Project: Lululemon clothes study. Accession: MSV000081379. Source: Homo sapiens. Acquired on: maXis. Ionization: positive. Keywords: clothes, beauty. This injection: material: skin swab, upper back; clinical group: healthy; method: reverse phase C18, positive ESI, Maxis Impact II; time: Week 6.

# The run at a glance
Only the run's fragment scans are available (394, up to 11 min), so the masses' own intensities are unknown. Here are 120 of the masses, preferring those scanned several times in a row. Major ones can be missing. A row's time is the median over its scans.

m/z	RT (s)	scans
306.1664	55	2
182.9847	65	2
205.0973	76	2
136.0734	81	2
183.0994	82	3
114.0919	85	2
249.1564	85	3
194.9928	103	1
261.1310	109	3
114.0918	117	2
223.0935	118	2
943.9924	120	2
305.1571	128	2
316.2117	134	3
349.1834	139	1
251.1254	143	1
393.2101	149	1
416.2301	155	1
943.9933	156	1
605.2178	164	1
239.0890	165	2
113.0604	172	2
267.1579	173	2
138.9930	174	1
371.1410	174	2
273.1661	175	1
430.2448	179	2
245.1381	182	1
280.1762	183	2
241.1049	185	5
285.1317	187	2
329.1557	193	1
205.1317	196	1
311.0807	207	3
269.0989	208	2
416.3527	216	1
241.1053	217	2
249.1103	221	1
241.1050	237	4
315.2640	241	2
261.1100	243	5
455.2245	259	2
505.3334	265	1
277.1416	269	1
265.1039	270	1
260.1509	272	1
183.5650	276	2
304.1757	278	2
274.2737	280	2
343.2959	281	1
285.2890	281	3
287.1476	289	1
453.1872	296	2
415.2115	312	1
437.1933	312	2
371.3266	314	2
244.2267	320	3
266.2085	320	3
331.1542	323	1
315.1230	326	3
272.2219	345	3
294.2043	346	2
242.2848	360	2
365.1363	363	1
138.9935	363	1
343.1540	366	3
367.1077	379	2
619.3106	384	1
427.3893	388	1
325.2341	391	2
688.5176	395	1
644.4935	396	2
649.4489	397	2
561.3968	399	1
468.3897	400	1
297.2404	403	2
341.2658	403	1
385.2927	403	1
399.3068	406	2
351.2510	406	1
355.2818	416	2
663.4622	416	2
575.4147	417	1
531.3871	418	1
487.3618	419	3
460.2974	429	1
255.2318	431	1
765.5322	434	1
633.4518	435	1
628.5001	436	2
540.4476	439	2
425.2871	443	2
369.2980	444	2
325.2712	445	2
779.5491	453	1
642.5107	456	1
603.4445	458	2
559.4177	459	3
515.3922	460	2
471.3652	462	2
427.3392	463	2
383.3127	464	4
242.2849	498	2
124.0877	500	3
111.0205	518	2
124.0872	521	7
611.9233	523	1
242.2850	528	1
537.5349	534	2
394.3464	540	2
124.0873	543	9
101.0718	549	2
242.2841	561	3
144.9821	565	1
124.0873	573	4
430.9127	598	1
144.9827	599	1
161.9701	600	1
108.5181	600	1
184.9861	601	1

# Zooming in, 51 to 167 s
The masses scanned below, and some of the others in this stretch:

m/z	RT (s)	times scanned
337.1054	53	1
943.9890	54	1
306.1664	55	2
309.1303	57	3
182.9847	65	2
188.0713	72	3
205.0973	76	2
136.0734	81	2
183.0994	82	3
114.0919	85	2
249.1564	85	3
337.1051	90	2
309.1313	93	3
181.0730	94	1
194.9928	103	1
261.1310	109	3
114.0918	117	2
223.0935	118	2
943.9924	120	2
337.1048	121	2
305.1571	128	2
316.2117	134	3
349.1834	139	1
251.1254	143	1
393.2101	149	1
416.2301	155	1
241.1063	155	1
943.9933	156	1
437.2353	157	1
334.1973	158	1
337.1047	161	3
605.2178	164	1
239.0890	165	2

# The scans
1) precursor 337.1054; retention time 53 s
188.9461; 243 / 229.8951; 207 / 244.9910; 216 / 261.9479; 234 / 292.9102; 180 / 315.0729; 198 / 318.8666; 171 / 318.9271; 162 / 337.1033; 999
The ion is C18H18NaO5+. This ion alone may not settle the call.

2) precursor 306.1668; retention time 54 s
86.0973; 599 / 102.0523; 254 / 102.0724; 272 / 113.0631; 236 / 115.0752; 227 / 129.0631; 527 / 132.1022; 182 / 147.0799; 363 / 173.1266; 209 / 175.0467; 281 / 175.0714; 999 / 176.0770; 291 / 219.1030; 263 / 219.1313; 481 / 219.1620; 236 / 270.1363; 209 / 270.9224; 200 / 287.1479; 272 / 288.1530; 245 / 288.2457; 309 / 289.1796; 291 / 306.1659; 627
Best ion formula, uncertain: C12H24N3O6+. This scan alone may not settle the call.

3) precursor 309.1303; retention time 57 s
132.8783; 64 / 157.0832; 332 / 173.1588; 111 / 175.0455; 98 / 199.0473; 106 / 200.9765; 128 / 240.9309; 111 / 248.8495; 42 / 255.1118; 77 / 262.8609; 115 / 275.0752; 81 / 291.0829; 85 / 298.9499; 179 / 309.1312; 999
The ion is C14H22NaO6+. This ion alone may not settle the call.

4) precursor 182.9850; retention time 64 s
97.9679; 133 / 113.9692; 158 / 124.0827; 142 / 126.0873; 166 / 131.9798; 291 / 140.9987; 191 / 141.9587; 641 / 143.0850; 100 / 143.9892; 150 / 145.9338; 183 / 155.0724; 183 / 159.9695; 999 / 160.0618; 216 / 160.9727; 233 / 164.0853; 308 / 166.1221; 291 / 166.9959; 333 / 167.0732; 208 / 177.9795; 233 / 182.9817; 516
Reads as inorganic or metal-containing ion. This scan alone may not settle the call. Estimated probability 0.78.

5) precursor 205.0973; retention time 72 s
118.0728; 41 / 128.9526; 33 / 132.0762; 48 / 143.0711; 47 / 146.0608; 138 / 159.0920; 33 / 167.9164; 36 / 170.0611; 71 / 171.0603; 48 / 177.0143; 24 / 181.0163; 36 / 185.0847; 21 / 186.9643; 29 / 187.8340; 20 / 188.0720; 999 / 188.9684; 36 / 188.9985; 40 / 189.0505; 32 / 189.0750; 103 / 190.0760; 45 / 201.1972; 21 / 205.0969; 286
[M+H]+ of C11H12N2O2, probably Tryptophan, NC(Cc1c[nH]c2ccccc12)C(=O)O. Estimated probability 0.79. Class: Indoles and derivatives. This scan alone may not settle the call.
Candidates for C11H12N2O2 [M+H]+, with the chance of each: Tryptophan, NC(Cc1c[nH]c2ccccc12)C(=O)O 0.79 | other 0.21
Peak assignments: 146.0608 C9H8NO+ (loss of C2H5NO) | 170.0611 C11H8NO+ (loss of H2O + NH3) | 188.0720 C11H10NO2+ (loss of NH3) | 205.0969 C11H13N2O2+ precursor

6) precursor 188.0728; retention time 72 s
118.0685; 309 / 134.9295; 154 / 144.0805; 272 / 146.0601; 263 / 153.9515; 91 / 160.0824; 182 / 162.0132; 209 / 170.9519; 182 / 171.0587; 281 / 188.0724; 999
Comes out with scan 5, and together they fit one molecule, C11H12N2O2, as [M+H]+ there and [M+H-NH3]+ here. The ion is then C11H10NO2+.

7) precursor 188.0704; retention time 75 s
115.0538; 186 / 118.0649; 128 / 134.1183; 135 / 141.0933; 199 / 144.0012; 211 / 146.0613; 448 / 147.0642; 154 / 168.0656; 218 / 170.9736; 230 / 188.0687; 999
Elutes with scan 5, and together they fit one molecule, C11H12N2O2, as [M+H]+ there and [M+H-NH3]+ here. So this ion is probably C11H10NO2+.

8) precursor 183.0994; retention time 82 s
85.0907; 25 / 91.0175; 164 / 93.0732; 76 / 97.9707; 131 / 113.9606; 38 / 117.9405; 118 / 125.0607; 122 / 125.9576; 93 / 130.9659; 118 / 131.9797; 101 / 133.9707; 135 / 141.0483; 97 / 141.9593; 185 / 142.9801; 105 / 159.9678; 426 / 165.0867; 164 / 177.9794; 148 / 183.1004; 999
Best ion formula, uncertain: C10H15O3+. This scan alone may not settle the call.

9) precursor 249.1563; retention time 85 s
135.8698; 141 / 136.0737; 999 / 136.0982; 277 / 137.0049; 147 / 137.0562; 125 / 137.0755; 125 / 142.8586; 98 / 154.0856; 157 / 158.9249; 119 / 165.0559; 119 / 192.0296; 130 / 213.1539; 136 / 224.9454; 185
The ion is C12H22N2NaO2+. This scan alone may not settle the call. Estimated probability 0.98.
Peak assignments: 136.0737 C6H11NNaO+ | 137.0562 C6H10NaO2+

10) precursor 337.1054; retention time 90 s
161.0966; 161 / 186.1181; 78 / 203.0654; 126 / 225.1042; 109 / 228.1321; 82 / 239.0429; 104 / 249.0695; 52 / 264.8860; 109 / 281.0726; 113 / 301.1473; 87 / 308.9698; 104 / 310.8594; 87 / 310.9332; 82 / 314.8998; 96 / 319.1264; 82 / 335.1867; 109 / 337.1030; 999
Best ion formula, uncertain: C18H18NaO5+. This ion alone may not settle the call.

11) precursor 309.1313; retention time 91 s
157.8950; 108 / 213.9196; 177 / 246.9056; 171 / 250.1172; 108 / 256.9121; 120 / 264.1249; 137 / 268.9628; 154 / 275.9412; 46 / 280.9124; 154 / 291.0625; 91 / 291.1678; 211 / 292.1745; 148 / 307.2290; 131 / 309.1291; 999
Best ion formula, uncertain: C14H22NaO6+. This ion alone may not settle the call. Some main peaks are unassigned, so the spectrum may be mixed.

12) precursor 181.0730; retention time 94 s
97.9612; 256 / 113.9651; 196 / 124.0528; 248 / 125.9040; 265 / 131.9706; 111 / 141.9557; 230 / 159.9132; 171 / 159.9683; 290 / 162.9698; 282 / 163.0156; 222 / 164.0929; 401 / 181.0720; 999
Reads as inorganic or metal-containing ion. This scan alone may not settle the call. Estimated probability 0.77.

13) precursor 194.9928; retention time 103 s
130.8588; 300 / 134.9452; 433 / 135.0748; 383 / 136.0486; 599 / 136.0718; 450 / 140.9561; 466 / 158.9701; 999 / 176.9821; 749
Reads as inorganic or metal-containing ion. This scan alone may not settle the call. Estimated probability 0.74.

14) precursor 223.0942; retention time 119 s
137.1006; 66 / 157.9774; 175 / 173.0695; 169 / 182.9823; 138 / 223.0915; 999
Best ion formula, uncertain: C10H16NaO4+. This ion alone may not settle the call.

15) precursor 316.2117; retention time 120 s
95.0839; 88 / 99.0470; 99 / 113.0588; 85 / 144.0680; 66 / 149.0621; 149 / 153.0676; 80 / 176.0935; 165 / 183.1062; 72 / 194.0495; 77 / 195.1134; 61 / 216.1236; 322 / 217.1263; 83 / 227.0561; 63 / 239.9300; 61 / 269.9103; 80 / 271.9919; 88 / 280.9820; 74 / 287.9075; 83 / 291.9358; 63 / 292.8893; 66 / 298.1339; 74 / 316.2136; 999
Best ion formula, uncertain: C16H30NO5+. This scan alone may not settle the call.

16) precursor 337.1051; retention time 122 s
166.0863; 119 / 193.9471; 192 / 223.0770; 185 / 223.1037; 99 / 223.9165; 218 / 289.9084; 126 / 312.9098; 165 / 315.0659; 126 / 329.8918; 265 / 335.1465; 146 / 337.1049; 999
Best ion formula, uncertain: C18H18NaO5+. This ion alone may not settle the call. Some main peaks are unassigned, so the spectrum may be mixed.

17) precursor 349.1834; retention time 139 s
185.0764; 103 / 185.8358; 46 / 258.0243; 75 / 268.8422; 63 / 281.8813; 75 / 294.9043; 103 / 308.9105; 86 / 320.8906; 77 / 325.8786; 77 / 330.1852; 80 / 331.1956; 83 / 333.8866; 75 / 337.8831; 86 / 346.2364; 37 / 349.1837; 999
Best ion formula, uncertain: C14H30NaO8+. This ion alone may not settle the call.

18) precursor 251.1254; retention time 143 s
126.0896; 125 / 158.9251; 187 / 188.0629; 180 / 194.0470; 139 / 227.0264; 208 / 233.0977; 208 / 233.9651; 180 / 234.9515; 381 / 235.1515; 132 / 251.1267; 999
Best ion formula, uncertain: C12H20NaO4+. This scan alone may not settle the call. Some main peaks are unassigned, so the spectrum may be mixed.

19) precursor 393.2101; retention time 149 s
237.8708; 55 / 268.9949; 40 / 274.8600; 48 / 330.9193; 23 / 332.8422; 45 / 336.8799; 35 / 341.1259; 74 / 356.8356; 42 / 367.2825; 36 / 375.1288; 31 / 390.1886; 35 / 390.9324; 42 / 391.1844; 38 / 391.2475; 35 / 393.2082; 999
Best ion formula, uncertain: C16H34NaO9+. This ion alone may not settle the call.

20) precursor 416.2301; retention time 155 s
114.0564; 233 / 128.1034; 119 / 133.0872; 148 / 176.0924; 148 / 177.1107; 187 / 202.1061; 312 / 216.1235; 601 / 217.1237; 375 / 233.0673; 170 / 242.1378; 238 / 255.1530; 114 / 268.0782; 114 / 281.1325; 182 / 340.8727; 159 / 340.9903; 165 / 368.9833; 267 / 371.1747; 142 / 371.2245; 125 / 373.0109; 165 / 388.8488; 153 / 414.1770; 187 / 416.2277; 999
C20H34NO8+; most likely C20H33NO8 as [M+H]+. No structure assigned. This scan alone may not settle the call. Estimated probability 0.90.
Candidates for C20H33NO8 [M+H]+, with the chance of each: COC(=O)CCC(=O)OCCN1C(C)(C)CC(OC(=O)CCC(=O)O)CC1(C)C (in silico) 0.16 | other 0.84
Peak assignments: 114.0564 C5H8NO2+ | 133.0872 C6H13O3+ | 176.0924 C7H14NO4+ | 177.1107 C8H17O4+ | 202.1061 C9H16NO4+ | 216.1235 C10H18NO4+ | 217.1237 C14H17O2+ | 233.0673 C9H13O7+ | 242.1378 C12H20NO4+ | 371.1747 C18H27O8+ (loss of C2H7N) | 416.2277 C20H34NO8+ precursor

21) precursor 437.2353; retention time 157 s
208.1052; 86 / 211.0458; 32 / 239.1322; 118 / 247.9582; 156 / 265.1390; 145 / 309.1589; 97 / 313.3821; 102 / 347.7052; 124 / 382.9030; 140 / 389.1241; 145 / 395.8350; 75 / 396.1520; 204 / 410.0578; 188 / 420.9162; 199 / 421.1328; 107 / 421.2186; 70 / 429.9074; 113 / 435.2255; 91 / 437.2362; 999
Best ion formula, uncertain: C18H38NaO10+. This ion alone may not settle the call. Some main peaks are unassigned, so the spectrum may be mixed.

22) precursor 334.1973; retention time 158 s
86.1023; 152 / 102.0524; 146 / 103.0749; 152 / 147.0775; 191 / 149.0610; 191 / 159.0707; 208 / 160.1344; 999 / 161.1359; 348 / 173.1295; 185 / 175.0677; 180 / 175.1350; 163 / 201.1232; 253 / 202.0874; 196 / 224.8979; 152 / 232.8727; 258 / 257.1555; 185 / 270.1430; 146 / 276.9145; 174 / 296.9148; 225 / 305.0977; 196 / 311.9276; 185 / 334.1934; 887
The ion is C14H28N3O6+. This scan alone may not settle the call.

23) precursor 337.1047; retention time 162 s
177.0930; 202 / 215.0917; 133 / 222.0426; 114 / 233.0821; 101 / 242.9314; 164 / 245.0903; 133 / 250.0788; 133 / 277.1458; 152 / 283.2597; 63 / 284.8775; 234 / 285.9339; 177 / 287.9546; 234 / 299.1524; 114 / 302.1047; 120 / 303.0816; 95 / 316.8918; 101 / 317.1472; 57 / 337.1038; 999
Best ion formula, uncertain: C18H18NaO5+. This ion alone may not settle the call.

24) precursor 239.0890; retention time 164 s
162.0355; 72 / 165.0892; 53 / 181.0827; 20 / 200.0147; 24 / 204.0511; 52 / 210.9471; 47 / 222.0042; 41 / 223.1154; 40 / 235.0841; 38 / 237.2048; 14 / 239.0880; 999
Best ion formula, uncertain: C10H16NaO5+. This ion alone may not settle the call.

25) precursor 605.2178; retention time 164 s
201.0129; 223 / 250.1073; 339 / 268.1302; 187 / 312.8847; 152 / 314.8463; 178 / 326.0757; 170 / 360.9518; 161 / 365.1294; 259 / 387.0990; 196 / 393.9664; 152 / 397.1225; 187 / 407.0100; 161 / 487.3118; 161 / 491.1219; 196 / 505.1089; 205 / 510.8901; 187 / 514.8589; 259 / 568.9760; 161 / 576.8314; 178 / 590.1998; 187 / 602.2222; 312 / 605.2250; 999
Best ion formula, uncertain: C28H38NaO13+. This scan alone may not settle the call. Some main peaks are unassigned, so the spectrum may be mixed.

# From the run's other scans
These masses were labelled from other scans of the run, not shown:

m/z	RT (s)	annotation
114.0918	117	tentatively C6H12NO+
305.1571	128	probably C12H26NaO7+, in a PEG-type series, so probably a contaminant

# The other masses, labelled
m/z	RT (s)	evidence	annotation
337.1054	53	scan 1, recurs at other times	probably C18H18NaO5+ (perhaps background, or a peak's tail)
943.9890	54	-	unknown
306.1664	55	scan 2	tentatively C12H24N3O6+
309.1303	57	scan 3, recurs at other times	probably C14H22NaO6+ (perhaps background, or a peak's tail)
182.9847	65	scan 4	probably an inorganic or metal-containing ion
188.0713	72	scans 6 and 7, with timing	probably [M+H-NH3]+ of the molecule that gives 205.0973 (likely Tryptophan)
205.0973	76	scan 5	likely Tryptophan, C11H12N2O2 [M+H]+
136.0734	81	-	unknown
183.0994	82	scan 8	tentatively C10H15O3+
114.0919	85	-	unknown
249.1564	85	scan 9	probably C12H22N2NaO2+
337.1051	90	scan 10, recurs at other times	tentatively C18H18NaO5+ (perhaps background, or a peak's tail)
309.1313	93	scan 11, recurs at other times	tentatively C14H22NaO6+ (the spectrum may be mixed) (perhaps background, or a peak's tail)
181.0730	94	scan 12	probably an inorganic or metal-containing ion
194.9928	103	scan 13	probably an inorganic or metal-containing ion
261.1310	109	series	probably an ethoxylated polymer, in a series 44.026 Da apart in neutral mass
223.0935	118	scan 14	tentatively C10H16NaO4+
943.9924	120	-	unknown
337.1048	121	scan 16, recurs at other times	tentatively C18H18NaO5+ (the spectrum may be mixed) (perhaps background, or a peak's tail)
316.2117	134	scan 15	tentatively C16H30NO5+
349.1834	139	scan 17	tentatively C14H30NaO8+, in a PEG-type series, so probably a contaminant
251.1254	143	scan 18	tentatively C12H20NaO4+ (the spectrum may be mixed)
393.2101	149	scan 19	tentatively C16H34NaO9+, in a PEG-type series, so probably a contaminant
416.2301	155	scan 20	probably C20H33NO8 [M+H]+
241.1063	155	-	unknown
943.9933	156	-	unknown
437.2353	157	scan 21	tentatively C18H38NaO10+ (the spectrum may be mixed), in a PEG-type series, so probably a contaminant
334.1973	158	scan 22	probably C14H28N3O6+
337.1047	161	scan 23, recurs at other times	tentatively C18H18NaO5+ (perhaps background, or a peak's tail)
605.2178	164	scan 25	tentatively C28H38NaO13+ (the spectrum may be mixed)
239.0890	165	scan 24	tentatively C10H16NaO5+

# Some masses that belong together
- At 76 s, 2 masses probably come from one molecule, likely Tryptophan (C11H12N2O2): 205.0973 [M+H]+ and 188.0713 [M+H-NH3]+.